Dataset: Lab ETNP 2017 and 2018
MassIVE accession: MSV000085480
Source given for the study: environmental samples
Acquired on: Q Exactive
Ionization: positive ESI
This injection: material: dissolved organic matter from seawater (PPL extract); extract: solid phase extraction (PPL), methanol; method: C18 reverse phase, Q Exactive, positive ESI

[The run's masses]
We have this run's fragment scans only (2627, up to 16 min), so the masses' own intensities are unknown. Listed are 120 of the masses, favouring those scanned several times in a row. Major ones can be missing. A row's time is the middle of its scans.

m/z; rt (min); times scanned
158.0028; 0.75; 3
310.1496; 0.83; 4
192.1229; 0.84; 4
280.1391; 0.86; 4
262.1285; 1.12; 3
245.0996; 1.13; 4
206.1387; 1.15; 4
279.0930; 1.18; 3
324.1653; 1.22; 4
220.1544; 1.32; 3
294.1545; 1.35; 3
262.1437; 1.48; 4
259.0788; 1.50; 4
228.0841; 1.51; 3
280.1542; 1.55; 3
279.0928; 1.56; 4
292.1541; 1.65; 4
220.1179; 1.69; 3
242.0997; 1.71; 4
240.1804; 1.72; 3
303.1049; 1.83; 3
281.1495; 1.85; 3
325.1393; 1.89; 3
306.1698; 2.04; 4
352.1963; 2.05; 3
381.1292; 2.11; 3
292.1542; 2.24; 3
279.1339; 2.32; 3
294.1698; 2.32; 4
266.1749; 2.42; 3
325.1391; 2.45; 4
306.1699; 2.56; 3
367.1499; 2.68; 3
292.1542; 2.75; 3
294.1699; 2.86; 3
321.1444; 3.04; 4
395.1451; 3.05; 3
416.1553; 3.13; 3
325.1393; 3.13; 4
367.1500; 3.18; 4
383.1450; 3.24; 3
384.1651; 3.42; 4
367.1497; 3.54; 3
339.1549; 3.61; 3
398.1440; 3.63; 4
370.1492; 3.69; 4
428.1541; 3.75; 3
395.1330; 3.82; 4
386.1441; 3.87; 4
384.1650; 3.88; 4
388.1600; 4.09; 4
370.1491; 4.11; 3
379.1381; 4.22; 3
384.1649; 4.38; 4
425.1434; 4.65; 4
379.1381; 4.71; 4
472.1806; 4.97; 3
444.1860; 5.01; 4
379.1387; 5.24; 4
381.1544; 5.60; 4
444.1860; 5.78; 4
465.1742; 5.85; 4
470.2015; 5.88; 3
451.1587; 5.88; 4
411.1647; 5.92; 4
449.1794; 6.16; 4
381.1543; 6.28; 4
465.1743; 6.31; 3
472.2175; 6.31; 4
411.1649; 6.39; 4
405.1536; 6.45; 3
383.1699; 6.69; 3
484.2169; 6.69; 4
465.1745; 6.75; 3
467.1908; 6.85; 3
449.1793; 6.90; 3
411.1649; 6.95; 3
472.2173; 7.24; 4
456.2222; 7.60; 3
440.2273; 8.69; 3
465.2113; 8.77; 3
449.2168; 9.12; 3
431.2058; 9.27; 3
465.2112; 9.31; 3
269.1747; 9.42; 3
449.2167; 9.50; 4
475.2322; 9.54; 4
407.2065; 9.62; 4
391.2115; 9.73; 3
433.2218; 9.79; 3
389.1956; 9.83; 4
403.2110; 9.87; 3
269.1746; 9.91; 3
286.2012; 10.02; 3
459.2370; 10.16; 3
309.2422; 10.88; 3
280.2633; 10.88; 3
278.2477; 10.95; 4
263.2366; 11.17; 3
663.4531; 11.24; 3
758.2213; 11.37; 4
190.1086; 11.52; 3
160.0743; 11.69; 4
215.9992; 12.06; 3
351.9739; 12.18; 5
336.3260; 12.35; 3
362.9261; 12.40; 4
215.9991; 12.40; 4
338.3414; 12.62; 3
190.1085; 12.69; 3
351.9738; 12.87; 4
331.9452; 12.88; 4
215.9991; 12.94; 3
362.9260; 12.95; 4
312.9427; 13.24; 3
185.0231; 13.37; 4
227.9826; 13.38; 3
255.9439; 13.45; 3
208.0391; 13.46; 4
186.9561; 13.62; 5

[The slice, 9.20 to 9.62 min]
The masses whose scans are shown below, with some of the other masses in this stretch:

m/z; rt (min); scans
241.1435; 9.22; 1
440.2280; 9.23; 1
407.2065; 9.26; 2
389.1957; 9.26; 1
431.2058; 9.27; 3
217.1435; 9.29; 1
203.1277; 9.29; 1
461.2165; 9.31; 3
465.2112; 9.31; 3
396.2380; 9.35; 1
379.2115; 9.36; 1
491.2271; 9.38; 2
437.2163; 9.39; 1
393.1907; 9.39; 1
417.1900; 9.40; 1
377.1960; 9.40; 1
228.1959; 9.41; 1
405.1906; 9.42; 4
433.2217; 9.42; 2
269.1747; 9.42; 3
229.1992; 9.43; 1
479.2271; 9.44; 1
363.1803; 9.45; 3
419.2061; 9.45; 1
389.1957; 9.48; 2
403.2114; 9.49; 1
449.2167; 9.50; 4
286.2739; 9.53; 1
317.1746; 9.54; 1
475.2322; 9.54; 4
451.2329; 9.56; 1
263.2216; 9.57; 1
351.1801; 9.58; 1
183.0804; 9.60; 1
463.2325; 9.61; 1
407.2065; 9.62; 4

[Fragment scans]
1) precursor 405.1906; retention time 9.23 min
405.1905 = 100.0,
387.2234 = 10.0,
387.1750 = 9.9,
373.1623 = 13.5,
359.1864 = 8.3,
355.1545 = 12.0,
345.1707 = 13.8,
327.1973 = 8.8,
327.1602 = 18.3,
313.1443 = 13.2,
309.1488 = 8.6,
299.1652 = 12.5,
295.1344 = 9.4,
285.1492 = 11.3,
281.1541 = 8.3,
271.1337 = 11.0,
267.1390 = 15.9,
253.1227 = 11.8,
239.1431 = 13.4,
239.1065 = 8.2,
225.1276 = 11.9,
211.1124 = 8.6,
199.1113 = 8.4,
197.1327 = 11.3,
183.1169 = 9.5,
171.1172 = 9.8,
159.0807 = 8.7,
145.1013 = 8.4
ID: The ion is C22H29O7+.
Peak formulas, by exact mass:
- m/z 145.1013 C11H13+
- m/z 159.0807 C11H11O+
- m/z 171.1172 C13H15+
- m/z 183.1169 C14H15+
- m/z 197.1327 C15H17+
- m/z 199.1113 C14H15O+
- m/z 211.1124 C15H15O+
- m/z 225.1276 C16H17O+
- m/z 239.1065 C16H15O2+
- m/z 239.1431 C17H19O+
- m/z 253.1227 C17H17O2+
- m/z 271.1337 C17H19O3+
- m/z 281.1541 C19H21O2+
- m/z 285.1492 C18H21O3+
- m/z 309.1488 C20H21O3+
- m/z 313.1443 C19H21O4+ loss of C3H8O3
- m/z 345.1707 C20H25O5+ loss of C2H4O2
- m/z 355.1545 C21H23O5+
- m/z 359.1864 C21H27O5+ loss of CH2O2
- m/z 405.1905 precursor

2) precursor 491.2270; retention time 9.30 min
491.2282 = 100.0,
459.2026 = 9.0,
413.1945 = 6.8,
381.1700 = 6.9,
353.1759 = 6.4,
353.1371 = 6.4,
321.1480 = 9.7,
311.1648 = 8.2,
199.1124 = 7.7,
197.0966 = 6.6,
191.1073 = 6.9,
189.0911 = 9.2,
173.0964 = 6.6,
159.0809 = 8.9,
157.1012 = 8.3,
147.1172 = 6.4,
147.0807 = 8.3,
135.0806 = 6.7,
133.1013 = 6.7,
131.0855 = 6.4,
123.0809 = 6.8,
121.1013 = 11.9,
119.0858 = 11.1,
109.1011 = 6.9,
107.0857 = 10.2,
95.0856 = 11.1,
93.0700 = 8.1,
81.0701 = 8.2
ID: Tentative composition C26H35O9+.
Peak formulas, by exact mass:
- m/z 81.0701 C6H9+
- m/z 93.0700 C7H9+
- m/z 95.0856 C7H11+
- m/z 107.0857 C8H11+
- m/z 109.1011 C8H13+
- m/z 119.0858 C9H11+
- m/z 121.1013 C9H13+
- m/z 123.0809 C8H11O+
- m/z 131.0855 C10H11+
- m/z 133.1013 C10H13+
- m/z 135.0806 C9H11O+
- m/z 147.0807 C10H11O+
- m/z 147.1172 C11H15+
- m/z 157.1012 C12H13+
- m/z 159.0809 C11H11O+
- m/z 173.0964 C12H13O+
- m/z 189.0911 C12H13O2+
- m/z 191.1073 C12H15O2+
- m/z 197.0966 C14H13O+
- m/z 199.1124 C14H15O+
- m/z 311.1648 C20H23O3+
- m/z 353.1759 C22H25O4+
- m/z 381.1700 C23H25O5+
- m/z 413.1945 C24H29O6+ loss of C2H6O3
- m/z 459.2026 C25H31O8+ loss of CH4O
- m/z 491.2282 precursor
Possible structures for C26H34O9 [M+H]+ (probability):
- 4-Ketoretinoic acid glucuronide, CC(C=CC1=C(C)C(=O)CCC1(C)C)=CC=CC(C)=CC(=O)OC1OC(C(=O)O)C(O)C(O)C1O 0.14
- 4-Oxo-9-cis-retinoyl-beta-glucuronide, CC(C=CC1=C(C)CCC(=O)C1(C)C)=CC=CC(C)=CC(=O)OC1OC(C(=O)O)C(O)C(O)C1O 0.07
- other 0.79

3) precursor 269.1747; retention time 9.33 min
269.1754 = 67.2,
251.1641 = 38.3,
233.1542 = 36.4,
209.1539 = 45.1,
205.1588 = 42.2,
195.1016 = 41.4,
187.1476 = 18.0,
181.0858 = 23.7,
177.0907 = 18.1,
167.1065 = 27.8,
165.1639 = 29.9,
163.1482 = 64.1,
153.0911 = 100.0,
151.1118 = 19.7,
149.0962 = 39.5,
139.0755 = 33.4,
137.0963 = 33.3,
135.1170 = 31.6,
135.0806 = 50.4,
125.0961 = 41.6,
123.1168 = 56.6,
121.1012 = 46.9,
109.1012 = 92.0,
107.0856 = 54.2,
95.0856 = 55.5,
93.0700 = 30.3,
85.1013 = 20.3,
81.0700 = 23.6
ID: C15H25O4+; most likely C15H24O4 as [M+H]+. No structure assigned.
Peak formulas, by exact mass:
- m/z 81.0700 C6H9+
- m/z 85.1013 C6H13+
- m/z 93.0700 C7H9+
- m/z 95.0856 C7H11+
- m/z 107.0856 C8H11+
- m/z 109.1012 C8H13+
- m/z 121.1012 C9H13+
- m/z 123.1168 C9H15+
- m/z 125.0961 C8H13O+
- m/z 135.0806 C9H11O+
- m/z 135.1170 C10H15+
- m/z 137.0963 C9H13O+
- m/z 139.0755 C8H11O2+
- m/z 149.0962 C10H13O+
- m/z 151.1118 C10H15O+
- m/z 153.0911 C9H13O2+
- m/z 163.1482 C12H19+
- m/z 165.1639 C12H21+
- m/z 167.1065 C10H15O2+
- m/z 181.0858 C10H13O3+ loss of C5H12O
- m/z 187.1476 C14H19+
- m/z 195.1016 C11H15O3+ loss of C4H10O
- m/z 205.1588 C14H21O+ loss of CH2O2 + H2O
- m/z 209.1539 C13H21O2+ loss of C2H4O2
- m/z 233.1542 C15H21O2+ loss of 2 H2O
- m/z 251.1641 C15H23O3+ loss of H2O
- m/z 269.1754 precursor

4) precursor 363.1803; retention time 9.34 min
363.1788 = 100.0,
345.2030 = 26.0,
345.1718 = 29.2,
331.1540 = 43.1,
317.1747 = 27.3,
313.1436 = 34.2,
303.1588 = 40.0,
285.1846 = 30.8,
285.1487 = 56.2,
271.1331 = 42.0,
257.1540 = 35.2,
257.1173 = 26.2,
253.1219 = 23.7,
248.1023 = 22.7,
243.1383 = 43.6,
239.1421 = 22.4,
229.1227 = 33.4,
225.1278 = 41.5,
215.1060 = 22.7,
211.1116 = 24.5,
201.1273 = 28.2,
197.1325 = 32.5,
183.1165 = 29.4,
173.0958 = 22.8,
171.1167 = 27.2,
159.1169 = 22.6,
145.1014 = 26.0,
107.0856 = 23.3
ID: C20H27O6+; most likely C20H26O6 as [M+H]+. No structure assigned.
Peak formulas, by exact mass:
- m/z 107.0856 C8H11+
- m/z 145.1014 C11H13+
- m/z 159.1169 C12H15+
- m/z 171.1167 C13H15+
- m/z 173.0958 C12H13O+
- m/z 183.1165 C14H15+
- m/z 197.1325 C15H17+
- m/z 201.1273 C14H17O+
- m/z 211.1116 C15H15O+
- m/z 215.1060 C14H15O2+
- m/z 225.1278 C16H17O+
- m/z 229.1227 C15H17O2+
- m/z 239.1421 C17H19O+
- m/z 243.1383 C16H19O2+
- m/z 253.1219 C17H17O2+
- m/z 257.1173 C16H17O3+
- m/z 257.1540 C17H21O2+
- m/z 271.1331 C17H19O3+ loss of C3H8O3
- m/z 285.1487 C18H21O3+ loss of C2H6O3
- m/z 285.1846 C19H25O2+ loss of CH2O4
- m/z 303.1588 C18H23O4+ loss of C2H4O2
- m/z 313.1436 C19H21O4+
- m/z 317.1747 C19H25O4+ loss of CH2O2
- m/z 331.1540 C19H23O5+ loss of CH4O
- m/z 363.1788 precursor

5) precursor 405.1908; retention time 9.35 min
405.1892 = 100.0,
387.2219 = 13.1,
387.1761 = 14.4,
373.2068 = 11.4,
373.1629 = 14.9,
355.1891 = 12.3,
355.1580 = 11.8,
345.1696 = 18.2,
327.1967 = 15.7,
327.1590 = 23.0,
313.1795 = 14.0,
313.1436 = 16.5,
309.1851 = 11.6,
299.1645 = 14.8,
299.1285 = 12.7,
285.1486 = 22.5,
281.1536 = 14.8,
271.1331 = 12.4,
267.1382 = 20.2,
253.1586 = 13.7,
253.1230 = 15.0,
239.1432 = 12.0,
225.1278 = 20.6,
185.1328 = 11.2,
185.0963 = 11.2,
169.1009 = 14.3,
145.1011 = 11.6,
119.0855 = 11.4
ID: The ion is C22H29O7+.
Peak formulas, by exact mass:
- m/z 119.0855 C9H11+
- m/z 145.1011 C11H13+
- m/z 169.1009 C13H13+
- m/z 185.0963 C13H13O+
- m/z 185.1328 C14H17+
- m/z 225.1278 C16H17O+
- m/z 239.1432 C17H19O+
- m/z 253.1230 C17H17O2+
- m/z 253.1586 C18H21O+
- m/z 267.1382 C18H19O2+
- m/z 271.1331 C17H19O3+
- m/z 281.1536 C19H21O2+
- m/z 285.1486 C18H21O3+
- m/z 299.1285 C18H19O4+
- m/z 299.1645 C19H23O3+
- m/z 309.1851 C21H25O2+ loss of CH4O5
- m/z 313.1436 C19H21O4+ loss of C3H8O3
- m/z 313.1795 C20H25O3+ loss of C2H4O4
- m/z 327.1590 C20H23O4+ loss of C2H6O3
- m/z 345.1696 C20H25O5+ loss of C2H4O2
- m/z 405.1892 precursor

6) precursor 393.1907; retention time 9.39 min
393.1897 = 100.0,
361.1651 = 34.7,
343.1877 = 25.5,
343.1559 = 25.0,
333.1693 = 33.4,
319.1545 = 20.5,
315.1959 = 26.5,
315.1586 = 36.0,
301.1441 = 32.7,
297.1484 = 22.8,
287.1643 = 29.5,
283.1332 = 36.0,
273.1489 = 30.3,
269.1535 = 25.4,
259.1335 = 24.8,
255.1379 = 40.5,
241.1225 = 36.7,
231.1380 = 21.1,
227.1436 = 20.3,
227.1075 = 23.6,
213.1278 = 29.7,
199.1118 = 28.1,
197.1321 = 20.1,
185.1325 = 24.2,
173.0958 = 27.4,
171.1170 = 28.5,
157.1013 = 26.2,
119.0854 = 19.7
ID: C21H29O7+; most likely C21H28O7 as [M+H]+. No structure assigned.
Peak formulas, by exact mass:
- m/z 119.0854 C9H11+
- m/z 157.1013 C12H13+
- m/z 171.1170 C13H15+
- m/z 173.0958 C12H13O+
- m/z 185.1325 C14H17+
- m/z 197.1321 C15H17+
- m/z 199.1118 C14H15O+
- m/z 213.1278 C15H17O+
- m/z 227.1075 C15H15O2+
- m/z 227.1436 C16H19O+
- m/z 231.1380 C15H19O2+
- m/z 241.1225 C16H17O2+
- m/z 255.1379 C17H19O2+
- m/z 259.1335 C16H19O3+
- m/z 269.1535 C18H21O2+
- m/z 273.1489 C17H21O3+
- m/z 283.1332 C18H19O3+
- m/z 287.1643 C18H23O3+
- m/z 297.1484 C19H21O3+
- m/z 301.1441 C18H21O4+ loss of C3H8O3
- m/z 315.1586 C19H23O4+ loss of C2H6O3
- m/z 315.1959 C20H27O3+ loss of CH2O4
- m/z 319.1545 C18H23O5+ loss of C3H6O2
- m/z 333.1693 C19H25O5+ loss of C2H4O2
- m/z 361.1651 C20H25O6+ loss of CH4O
- m/z 393.1897 precursor

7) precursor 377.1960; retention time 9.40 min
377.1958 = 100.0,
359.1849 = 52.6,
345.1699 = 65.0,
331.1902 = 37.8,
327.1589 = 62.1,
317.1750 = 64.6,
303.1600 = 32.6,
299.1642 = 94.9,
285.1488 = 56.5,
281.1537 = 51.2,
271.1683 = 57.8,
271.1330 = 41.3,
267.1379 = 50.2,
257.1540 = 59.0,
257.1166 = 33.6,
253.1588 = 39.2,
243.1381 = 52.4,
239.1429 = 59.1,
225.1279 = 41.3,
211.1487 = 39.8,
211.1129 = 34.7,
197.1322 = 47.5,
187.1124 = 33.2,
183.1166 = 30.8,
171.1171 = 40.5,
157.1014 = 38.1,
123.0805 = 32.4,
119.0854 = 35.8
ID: The ion is C21H29O6+.
Peak formulas, by exact mass:
- m/z 119.0854 C9H11+
- m/z 123.0805 C8H11O+
- m/z 157.1014 C12H13+
- m/z 171.1171 C13H15+
- m/z 183.1166 C14H15+
- m/z 187.1124 C13H15O+
- m/z 197.1322 C15H17+
- m/z 211.1487 C16H19+
- m/z 225.1279 C16H17O+
- m/z 239.1429 C17H19O+
- m/z 243.1381 C16H19O2+
- m/z 253.1588 C18H21O+
- m/z 257.1166 C16H17O3+
- m/z 257.1540 C17H21O2+
- m/z 267.1379 C18H19O2+
- m/z 271.1330 C17H19O3+
- m/z 271.1683 C18H23O2+
- m/z 281.1537 C19H21O2+
- m/z 285.1488 C18H21O3+ loss of C3H8O3
- m/z 299.1642 C19H23O3+ loss of C2H6O3
- m/z 303.1600 C18H23O4+ loss of C3H6O2
- m/z 317.1750 C19H25O4+ loss of C2H4O2
- m/z 327.1589 C20H23O4+
- m/z 331.1902 C20H27O4+ loss of CH2O2
- m/z 345.1699 C20H25O5+ loss of CH4O
- m/z 359.1849 C21H27O5+ loss of H2O
- m/z 377.1958 precursor

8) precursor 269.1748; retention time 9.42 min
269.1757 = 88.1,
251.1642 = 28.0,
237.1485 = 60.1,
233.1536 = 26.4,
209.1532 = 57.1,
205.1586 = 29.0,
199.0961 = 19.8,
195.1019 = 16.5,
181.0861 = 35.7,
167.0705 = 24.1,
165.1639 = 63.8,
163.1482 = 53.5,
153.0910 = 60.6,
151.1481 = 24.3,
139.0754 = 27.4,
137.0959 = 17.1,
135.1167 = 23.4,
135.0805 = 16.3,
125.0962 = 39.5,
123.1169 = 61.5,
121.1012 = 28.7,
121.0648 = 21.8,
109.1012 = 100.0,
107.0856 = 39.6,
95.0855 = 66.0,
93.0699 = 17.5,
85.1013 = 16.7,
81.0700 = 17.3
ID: The ion is C15H25O4+.
Peak formulas, by exact mass:
- m/z 81.0700 C6H9+
- m/z 85.1013 C6H13+
- m/z 93.0699 C7H9+
- m/z 95.0855 C7H11+
- m/z 107.0856 C8H11+
- m/z 109.1012 C8H13+
- m/z 121.0648 C8H9O+
- m/z 121.1012 C9H13+
- m/z 123.1169 C9H15+
- m/z 125.0962 C8H13O+
- m/z 135.0805 C9H11O+
- m/z 135.1167 C10H15+
- m/z 137.0959 C9H13O+
- m/z 139.0754 C8H11O2+
- m/z 151.1481 C11H19+
- m/z 153.0910 C9H13O2+
- m/z 163.1482 C12H19+
- m/z 165.1639 C12H21+
- m/z 167.0705 C9H11O3+
- m/z 181.0861 C10H13O3+ loss of C5H12O
- m/z 195.1019 C11H15O3+ loss of C4H10O
- m/z 199.0961 C10H15O4+ loss of C5H10
- m/z 205.1586 C14H21O+ loss of CH2O2 + H2O
- m/z 209.1532 C13H21O2+ loss of C2H4O2
- m/z 233.1536 C15H21O2+ loss of 2 H2O
- m/z 237.1485 C14H21O3+ loss of CH4O
- m/z 251.1642 C15H23O3+ loss of H2O
- m/z 269.1757 precursor

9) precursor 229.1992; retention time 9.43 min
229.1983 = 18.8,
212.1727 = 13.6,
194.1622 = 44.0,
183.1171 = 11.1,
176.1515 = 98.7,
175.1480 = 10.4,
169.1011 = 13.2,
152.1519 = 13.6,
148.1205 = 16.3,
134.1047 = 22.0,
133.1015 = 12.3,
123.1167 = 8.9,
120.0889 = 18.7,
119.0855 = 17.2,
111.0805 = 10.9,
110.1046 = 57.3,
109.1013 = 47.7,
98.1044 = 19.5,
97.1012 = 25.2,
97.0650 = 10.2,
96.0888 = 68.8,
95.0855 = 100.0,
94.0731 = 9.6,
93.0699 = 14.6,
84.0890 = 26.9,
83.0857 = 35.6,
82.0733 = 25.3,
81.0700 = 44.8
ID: The ion is C13H26NO2+. The selected precursor is its M+1 isotope peak.

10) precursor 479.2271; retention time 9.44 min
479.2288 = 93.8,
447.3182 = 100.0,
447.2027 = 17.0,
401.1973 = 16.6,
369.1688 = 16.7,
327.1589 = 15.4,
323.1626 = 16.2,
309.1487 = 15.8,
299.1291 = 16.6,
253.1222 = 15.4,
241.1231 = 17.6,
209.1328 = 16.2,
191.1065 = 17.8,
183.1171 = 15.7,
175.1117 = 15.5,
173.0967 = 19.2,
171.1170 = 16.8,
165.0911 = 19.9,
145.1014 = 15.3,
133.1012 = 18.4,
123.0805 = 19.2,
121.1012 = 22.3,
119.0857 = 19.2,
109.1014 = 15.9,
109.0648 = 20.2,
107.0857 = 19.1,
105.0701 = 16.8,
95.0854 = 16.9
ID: Tentative composition C25H35O9+.
Peak formulas, by exact mass:
- m/z 95.0854 C7H11+
- m/z 105.0701 C8H9+
- m/z 107.0857 C8H11+
- m/z 109.0648 C7H9O+
- m/z 109.1014 C8H13+
- m/z 119.0857 C9H11+
- m/z 121.1012 C9H13+
- m/z 123.0805 C8H11O+
- m/z 133.1012 C10H13+
- m/z 145.1014 C11H13+
- m/z 165.0911 C10H13O2+
- m/z 171.1170 C13H15+
- m/z 173.0967 C12H13O+
- m/z 175.1117 C12H15O+
- m/z 183.1171 C14H15+
- m/z 191.1065 C12H15O2+
- m/z 209.1328 C16H17+
- m/z 241.1231 C16H17O2+
- m/z 253.1222 C17H17O2+
- m/z 327.1589 C20H23O4+
- m/z 369.1688 C22H25O5+
- m/z 447.2027 C24H31O8+ loss of CH4O
- m/z 479.2288 precursor
Possible structures for C25H34O9 [M+H]+ (probability):
- C=C1C2=CC(=O)OC2(OC)CC2C1C(O)C(OC(C)=O)C1(O)C(C)(C)CCC(OC(C)=O)C21C 0.09
- COC(=O)OC1CCC2(C)C(=CC(C(=O)OC)C3C4CCC(=O)C4(C)CC(OC(=O)OC)C32)C1 0.05
- CC12CCC(=O)C=C1CCC1C2C(O)CC2(C)C1CCC2(O)C(=O)C(O)C(CC(=O)O)C(=O)O 0.04
- other 0.82

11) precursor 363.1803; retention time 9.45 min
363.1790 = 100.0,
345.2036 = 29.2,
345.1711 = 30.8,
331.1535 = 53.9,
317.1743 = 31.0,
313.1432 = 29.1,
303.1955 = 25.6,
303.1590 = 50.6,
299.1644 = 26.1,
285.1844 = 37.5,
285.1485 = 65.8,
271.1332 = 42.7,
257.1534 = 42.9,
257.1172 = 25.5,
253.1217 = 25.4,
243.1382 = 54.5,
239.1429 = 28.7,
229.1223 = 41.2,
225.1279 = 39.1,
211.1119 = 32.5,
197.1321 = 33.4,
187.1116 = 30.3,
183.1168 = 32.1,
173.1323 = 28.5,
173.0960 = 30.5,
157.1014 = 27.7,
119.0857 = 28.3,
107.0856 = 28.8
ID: C20H27O6+; most likely C20H26O6 as [M+H]+. No structure assigned.
Peak formulas, by exact mass:
- m/z 107.0856 C8H11+
- m/z 119.0857 C9H11+
- m/z 157.1014 C12H13+
- m/z 173.0960 C12H13O+
- m/z 173.1323 C13H17+
- m/z 183.1168 C14H15+
- m/z 187.1116 C13H15O+
- m/z 197.1321 C15H17+
- m/z 211.1119 C15H15O+
- m/z 225.1279 C16H17O+
- m/z 229.1223 C15H17O2+
- m/z 239.1429 C17H19O+
- m/z 243.1382 C16H19O2+
- m/z 253.1217 C17H17O2+
- m/z 257.1172 C16H17O3+
- m/z 257.1534 C17H21O2+
- m/z 271.1332 C17H19O3+ loss of C3H8O3
- m/z 285.1485 C18H21O3+ loss of C2H6O3
- m/z 285.1844 C19H25O2+ loss of CH2O4
- m/z 299.1644 C19H23O3+ loss of CH2O2 + H2O
- m/z 303.1590 C18H23O4+ loss of C2H4O2
- m/z 313.1432 C19H21O4+
- m/z 317.1743 C19H25O4+ loss of CH2O2
- m/z 331.1535 C19H23O5+ loss of CH4O
- m/z 363.1790 precursor

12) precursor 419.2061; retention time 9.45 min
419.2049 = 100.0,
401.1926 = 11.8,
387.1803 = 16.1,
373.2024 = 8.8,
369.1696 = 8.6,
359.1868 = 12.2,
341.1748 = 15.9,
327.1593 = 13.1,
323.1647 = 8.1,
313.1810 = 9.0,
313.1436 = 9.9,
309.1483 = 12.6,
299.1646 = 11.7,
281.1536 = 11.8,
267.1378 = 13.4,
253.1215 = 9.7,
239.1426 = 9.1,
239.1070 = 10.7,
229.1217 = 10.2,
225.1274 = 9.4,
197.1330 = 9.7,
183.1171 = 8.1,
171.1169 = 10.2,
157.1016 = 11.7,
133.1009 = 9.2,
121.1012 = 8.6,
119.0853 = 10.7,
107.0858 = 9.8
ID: The ion is C23H31O7+. Class: Prenol lipids.
Peak formulas, by exact mass:
- m/z 107.0858 C8H11+
- m/z 119.0853 C9H11+
- m/z 121.1012 C9H13+
- m/z 133.1009 C10H13+
- m/z 157.1016 C12H13+
- m/z 171.1169 C13H15+
- m/z 183.1171 C14H15+
- m/z 197.1330 C15H17+
- m/z 225.1274 C16H17O+
- m/z 229.1217 C15H17O2+
- m/z 239.1070 C16H15O2+
- m/z 239.1426 C17H19O+
- m/z 253.1215 C17H17O2+
- m/z 267.1378 C18H19O2+
- m/z 281.1536 C19H21O2+
- m/z 299.1646 C19H23O3+
- m/z 309.1483 C20H21O3+
- m/z 313.1436 C19H21O4+
- m/z 323.1647 C21H23O3+
- m/z 327.1593 C20H23O4+ loss of C3H8O3
- m/z 341.1748 C21H25O4+ loss of C2H6O3
- m/z 369.1696 C22H25O5+
- m/z 387.1803 C22H27O6+ loss of CH4O
- m/z 419.2049 precursor

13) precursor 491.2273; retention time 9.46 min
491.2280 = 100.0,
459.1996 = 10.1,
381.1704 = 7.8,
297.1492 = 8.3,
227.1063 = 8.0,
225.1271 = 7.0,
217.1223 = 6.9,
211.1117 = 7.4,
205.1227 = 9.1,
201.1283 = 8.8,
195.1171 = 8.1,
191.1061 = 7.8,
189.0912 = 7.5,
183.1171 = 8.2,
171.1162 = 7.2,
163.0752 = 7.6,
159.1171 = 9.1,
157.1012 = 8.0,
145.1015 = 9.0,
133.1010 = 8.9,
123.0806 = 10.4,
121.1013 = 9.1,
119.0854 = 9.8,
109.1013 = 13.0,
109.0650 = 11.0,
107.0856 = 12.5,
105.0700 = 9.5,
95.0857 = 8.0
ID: The ion is C26H35O9+.
Peak formulas, by exact mass:
- m/z 95.0857 C7H11+
- m/z 105.0700 C8H9+
- m/z 107.0856 C8H11+
- m/z 109.0650 C7H9O+
- m/z 109.1013 C8H13+
- m/z 119.0854 C9H11+
- m/z 121.1013 C9H13+
- m/z 123.0806 C8H11O+
- m/z 133.1010 C10H13+
- m/z 145.1015 C11H13+
- m/z 157.1012 C12H13+
- m/z 159.1171 C12H15+
- m/z 163.0752 C10H11O2+
- m/z 171.1162 C13H15+
- m/z 183.1171 C14H15+
- m/z 189.0912 C12H13O2+
- m/z 191.1061 C12H15O2+
- m/z 195.1171 C15H15+
- m/z 201.1283 C14H17O+
- m/z 205.1227 C13H17O2+
- m/z 211.1117 C15H15O+
- m/z 217.1223 C14H17O2+
- m/z 225.1271 C16H17O+
- m/z 227.1063 C15H15O2+
- m/z 297.1492 C19H21O3+
- m/z 381.1704 C23H25O5+
- m/z 491.2280 precursor

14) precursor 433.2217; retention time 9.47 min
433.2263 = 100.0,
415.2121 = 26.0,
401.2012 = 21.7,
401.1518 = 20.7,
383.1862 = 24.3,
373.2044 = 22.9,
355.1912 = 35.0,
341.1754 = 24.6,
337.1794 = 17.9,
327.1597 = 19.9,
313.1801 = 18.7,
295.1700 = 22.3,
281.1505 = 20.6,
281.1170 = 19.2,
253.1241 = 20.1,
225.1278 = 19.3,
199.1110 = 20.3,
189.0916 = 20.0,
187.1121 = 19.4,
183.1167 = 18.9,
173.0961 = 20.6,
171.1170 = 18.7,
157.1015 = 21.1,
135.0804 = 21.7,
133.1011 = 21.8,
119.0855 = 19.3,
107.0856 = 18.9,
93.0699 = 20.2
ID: The ion is C24H33O7+.
Peak formulas, by exact mass:
- m/z 93.0699 C7H9+
- m/z 107.0856 C8H11+
- m/z 119.0855 C9H11+
- m/z 133.1011 C10H13+
- m/z 135.0804 C9H11O+
- m/z 157.1015 C12H13+
- m/z 171.1170 C13H15+
- m/z 173.0961 C12H13O+
- m/z 183.1167 C14H15+
- m/z 187.1121 C13H15O+
- m/z 189.0916 C12H13O2+
- m/z 199.1110 C14H15O+
- m/z 225.1278 C16H17O+
- m/z 295.1700 C20H23O2+
- m/z 313.1801 C20H25O3+
- m/z 327.1597 C20H23O4+
- m/z 337.1794 C22H25O3+
- m/z 341.1754 C21H25O4+ loss of C3H8O3
- m/z 355.1912 C22H27O4+ loss of C2H6O3
- m/z 383.1862 C23H27O5+
- m/z 415.2121 C24H31O6+ loss of H2O
- m/z 433.2263 precursor

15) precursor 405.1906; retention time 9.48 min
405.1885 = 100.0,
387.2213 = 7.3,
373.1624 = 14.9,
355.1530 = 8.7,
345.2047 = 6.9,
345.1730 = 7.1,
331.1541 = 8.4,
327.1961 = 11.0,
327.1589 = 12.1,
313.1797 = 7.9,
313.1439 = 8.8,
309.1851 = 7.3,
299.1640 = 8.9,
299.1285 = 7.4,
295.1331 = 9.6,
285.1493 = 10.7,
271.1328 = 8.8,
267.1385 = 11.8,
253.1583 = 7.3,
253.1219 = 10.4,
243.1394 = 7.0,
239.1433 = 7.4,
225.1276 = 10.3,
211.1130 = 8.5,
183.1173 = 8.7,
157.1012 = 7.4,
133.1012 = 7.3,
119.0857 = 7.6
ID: The ion is C22H29O7+.
Peak formulas, by exact mass:
- m/z 119.0857 C9H11+
- m/z 133.1012 C10H13+
- m/z 157.1012 C12H13+
- m/z 183.1173 C14H15+
- m/z 225.1276 C16H17O+
- m/z 239.1433 C17H19O+
- m/z 253.1219 C17H17O2+
- m/z 253.1583 C18H21O+
- m/z 267.1385 C18H19O2+
- m/z 271.1328 C17H19O3+
- m/z 285.1493 C18H21O3+
- m/z 295.1331 C19H19O3+
- m/z 299.1285 C18H19O4+
- m/z 299.1640 C19H23O3+
- m/z 309.1851 C21H25O2+ loss of CH4O5
- m/z 313.1439 C19H21O4+ loss of C3H8O3
- m/z 313.1797 C20H25O3+ loss of C2H4O4
- m/z 327.1589 C20H23O4+ loss of C2H6O3
- m/z 327.1961 C21H27O3+ loss of CH2O4
- m/z 331.1541 C19H23O5+ loss of C3H6O2
- m/z 355.1530 C21H23O5+
- m/z 405.1885 precursor

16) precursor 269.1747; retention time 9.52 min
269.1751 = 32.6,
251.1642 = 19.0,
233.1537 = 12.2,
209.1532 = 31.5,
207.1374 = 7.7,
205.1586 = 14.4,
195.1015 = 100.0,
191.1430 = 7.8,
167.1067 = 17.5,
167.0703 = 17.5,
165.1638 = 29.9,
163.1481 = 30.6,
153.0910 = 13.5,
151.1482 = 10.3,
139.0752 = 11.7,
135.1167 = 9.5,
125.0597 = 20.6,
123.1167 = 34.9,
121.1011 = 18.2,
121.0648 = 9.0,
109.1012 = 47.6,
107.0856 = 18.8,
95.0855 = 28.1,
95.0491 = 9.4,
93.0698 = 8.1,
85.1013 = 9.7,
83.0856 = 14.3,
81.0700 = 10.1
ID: The ion is C15H25O4+.
Peak formulas, by exact mass:
- m/z 81.0700 C6H9+
- m/z 83.0856 C6H11+
- m/z 85.1013 C6H13+
- m/z 93.0698 C7H9+
- m/z 95.0491 C6H7O+
- m/z 95.0855 C7H11+
- m/z 107.0856 C8H11+
- m/z 109.1012 C8H13+
- m/z 121.0648 C8H9O+
- m/z 121.1011 C9H13+
- m/z 123.1167 C9H15+
- m/z 125.0597 C7H9O2+
- m/z 135.1167 C10H15+
- m/z 139.0752 C8H11O2+
- m/z 151.1482 C11H19+
- m/z 153.0910 C9H13O2+
- m/z 163.1481 C12H19+
- m/z 165.1638 C12H21+
- m/z 167.0703 C9H11O3+
- m/z 167.1067 C10H15O2+
- m/z 191.1430 C13H19O+ loss of C2H6O3
- m/z 195.1015 C11H15O3+ loss of C4H10O
- m/z 205.1586 C14H21O+ loss of CH2O2 + H2O
- m/z 207.1374 C13H19O2+ loss of C2H6O2
- m/z 209.1532 C13H21O2+ loss of C2H4O2
- m/z 233.1537 C15H21O2+ loss of 2 H2O
- m/z 251.1642 C15H23O3+ loss of H2O
- m/z 269.1751 precursor

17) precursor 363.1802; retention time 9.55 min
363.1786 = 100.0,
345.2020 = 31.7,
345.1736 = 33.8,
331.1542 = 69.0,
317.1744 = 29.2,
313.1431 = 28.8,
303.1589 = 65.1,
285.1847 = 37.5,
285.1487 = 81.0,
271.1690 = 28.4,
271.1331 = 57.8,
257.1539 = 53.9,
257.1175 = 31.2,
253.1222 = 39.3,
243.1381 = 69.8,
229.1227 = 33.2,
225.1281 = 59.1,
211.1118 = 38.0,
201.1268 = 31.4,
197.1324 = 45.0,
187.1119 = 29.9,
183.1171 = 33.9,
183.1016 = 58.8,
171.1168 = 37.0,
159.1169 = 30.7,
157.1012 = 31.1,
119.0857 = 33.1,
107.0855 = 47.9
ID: C20H27O6+; most likely C20H26O6 as [M+H]+. No structure assigned.
Peak formulas, by exact mass:
- m/z 107.0855 C8H11+
- m/z 119.0857 C9H11+
- m/z 157.1012 C12H13+
- m/z 159.1169 C12H15+
- m/z 171.1168 C13H15+
- m/z 183.1016 C10H15O3+
- m/z 183.1171 C14H15+
- m/z 187.1119 C13H15O+
- m/z 197.1324 C15H17+
- m/z 201.1268 C14H17O+
- m/z 211.1118 C15H15O+
- m/z 225.1281 C16H17O+
- m/z 229.1227 C15H17O2+
- m/z 243.1381 C16H19O2+
- m/z 253.1222 C17H17O2+
- m/z 257.1175 C16H17O3+
- m/z 257.1539 C17H21O2+
- m/z 271.1331 C17H19O3+ loss of C3H8O3
- m/z 271.1690 C18H23O2+ loss of C2H4O4
- m/z 285.1487 C18H21O3+ loss of C2H6O3
- m/z 285.1847 C19H25O2+ loss of CH2O4
- m/z 303.1589 C18H23O4+ loss of C2H4O2
- m/z 313.1431 C19H21O4+
- m/z 317.1744 C19H25O4+ loss of CH2O2
- m/z 331.1542 C19H23O5+ loss of CH4O
- m/z 363.1786 precursor

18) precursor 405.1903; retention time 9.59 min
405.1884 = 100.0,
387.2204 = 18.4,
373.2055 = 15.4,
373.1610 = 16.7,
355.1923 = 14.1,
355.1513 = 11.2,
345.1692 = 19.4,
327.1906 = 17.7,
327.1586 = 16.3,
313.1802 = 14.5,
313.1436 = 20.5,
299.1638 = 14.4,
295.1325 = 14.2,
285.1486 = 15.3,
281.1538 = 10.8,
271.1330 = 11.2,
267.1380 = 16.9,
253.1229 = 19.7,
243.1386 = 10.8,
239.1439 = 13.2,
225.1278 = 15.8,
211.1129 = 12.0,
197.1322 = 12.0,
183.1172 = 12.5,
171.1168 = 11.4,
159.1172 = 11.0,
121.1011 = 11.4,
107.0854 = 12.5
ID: C22H29O7+; most likely C22H28O7 as [M+H]+. No structure assigned.
Peak formulas, by exact mass:
- m/z 107.0854 C8H11+
- m/z 121.1011 C9H13+
- m/z 159.1172 C12H15+
- m/z 171.1168 C13H15+
- m/z 183.1172 C14H15+
- m/z 197.1322 C15H17+
- m/z 225.1278 C16H17O+
- m/z 239.1439 C17H19O+
- m/z 243.1386 C16H19O2+
- m/z 253.1229 C17H17O2+
- m/z 267.1380 C18H19O2+
- m/z 271.1330 C17H19O3+
- m/z 281.1538 C19H21O2+
- m/z 285.1486 C18H21O3+
- m/z 295.1325 C19H19O3+
- m/z 299.1638 C19H23O3+
- m/z 313.1436 C19H21O4+ loss of C3H8O3
- m/z 313.1802 C20H25O3+ loss of C2H4O4
- m/z 327.1586 C20H23O4+ loss of C2H6O3
- m/z 345.1692 C20H25O5+ loss of C2H4O2
- m/z 405.1884 precursor

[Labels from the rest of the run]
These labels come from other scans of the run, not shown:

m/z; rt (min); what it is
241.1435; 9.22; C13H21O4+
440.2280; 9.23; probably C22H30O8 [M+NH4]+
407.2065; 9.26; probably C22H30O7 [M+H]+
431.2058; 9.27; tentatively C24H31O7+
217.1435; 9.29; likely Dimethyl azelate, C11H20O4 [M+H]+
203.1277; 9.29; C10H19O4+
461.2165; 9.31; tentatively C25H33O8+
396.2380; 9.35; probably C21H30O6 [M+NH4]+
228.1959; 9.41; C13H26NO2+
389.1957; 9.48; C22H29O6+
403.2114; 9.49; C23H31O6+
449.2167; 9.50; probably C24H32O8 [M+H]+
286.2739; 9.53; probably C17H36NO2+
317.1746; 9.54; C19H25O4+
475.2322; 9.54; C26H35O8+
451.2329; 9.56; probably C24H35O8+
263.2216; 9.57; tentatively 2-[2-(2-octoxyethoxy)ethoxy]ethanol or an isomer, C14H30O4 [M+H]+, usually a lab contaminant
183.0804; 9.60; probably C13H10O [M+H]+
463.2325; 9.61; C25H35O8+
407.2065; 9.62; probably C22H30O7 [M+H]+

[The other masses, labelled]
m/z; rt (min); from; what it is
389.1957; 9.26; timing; probably [M+H-H2O]+ of the molecule that gives 407.2065 (C22H30O7)
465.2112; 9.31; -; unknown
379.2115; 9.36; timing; probably [M+H]+ of the molecule that gives 396.2380 (C21H30O6)
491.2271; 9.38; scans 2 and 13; tentatively C26H35O9+
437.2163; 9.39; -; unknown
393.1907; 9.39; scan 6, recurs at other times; probably C21H28O7 [M+H]+ (perhaps background, or a peak's tail)
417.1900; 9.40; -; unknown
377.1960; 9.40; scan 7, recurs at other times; C21H29O6+ (perhaps background, or a peak's tail)
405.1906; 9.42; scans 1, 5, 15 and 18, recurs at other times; probably C22H28O7 [M+H]+ (perhaps background, or a peak's tail)
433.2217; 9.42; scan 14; C24H33O7+
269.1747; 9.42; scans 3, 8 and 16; probably C15H24O4 [M+H]+
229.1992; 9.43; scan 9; perhaps an isotope peak of C13H26NO2+
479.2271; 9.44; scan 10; tentatively C25H35O9+
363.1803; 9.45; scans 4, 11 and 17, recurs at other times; probably C20H26O6 [M+H]+ (perhaps background, or a peak's tail)
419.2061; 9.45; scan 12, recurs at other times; C23H31O7+ (perhaps background, or a peak's tail)
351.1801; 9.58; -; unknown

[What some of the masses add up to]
- At 9.26 min, 2 masses probably come from one molecule, C22H30O7: 407.2065 [M+H]+ and 389.1957 [M+H-H2O]+.
- At 9.35 min, 2 masses probably come from one molecule, C21H30O6: 396.2380 [M+NH4]+ and 379.2115 [M+H]+.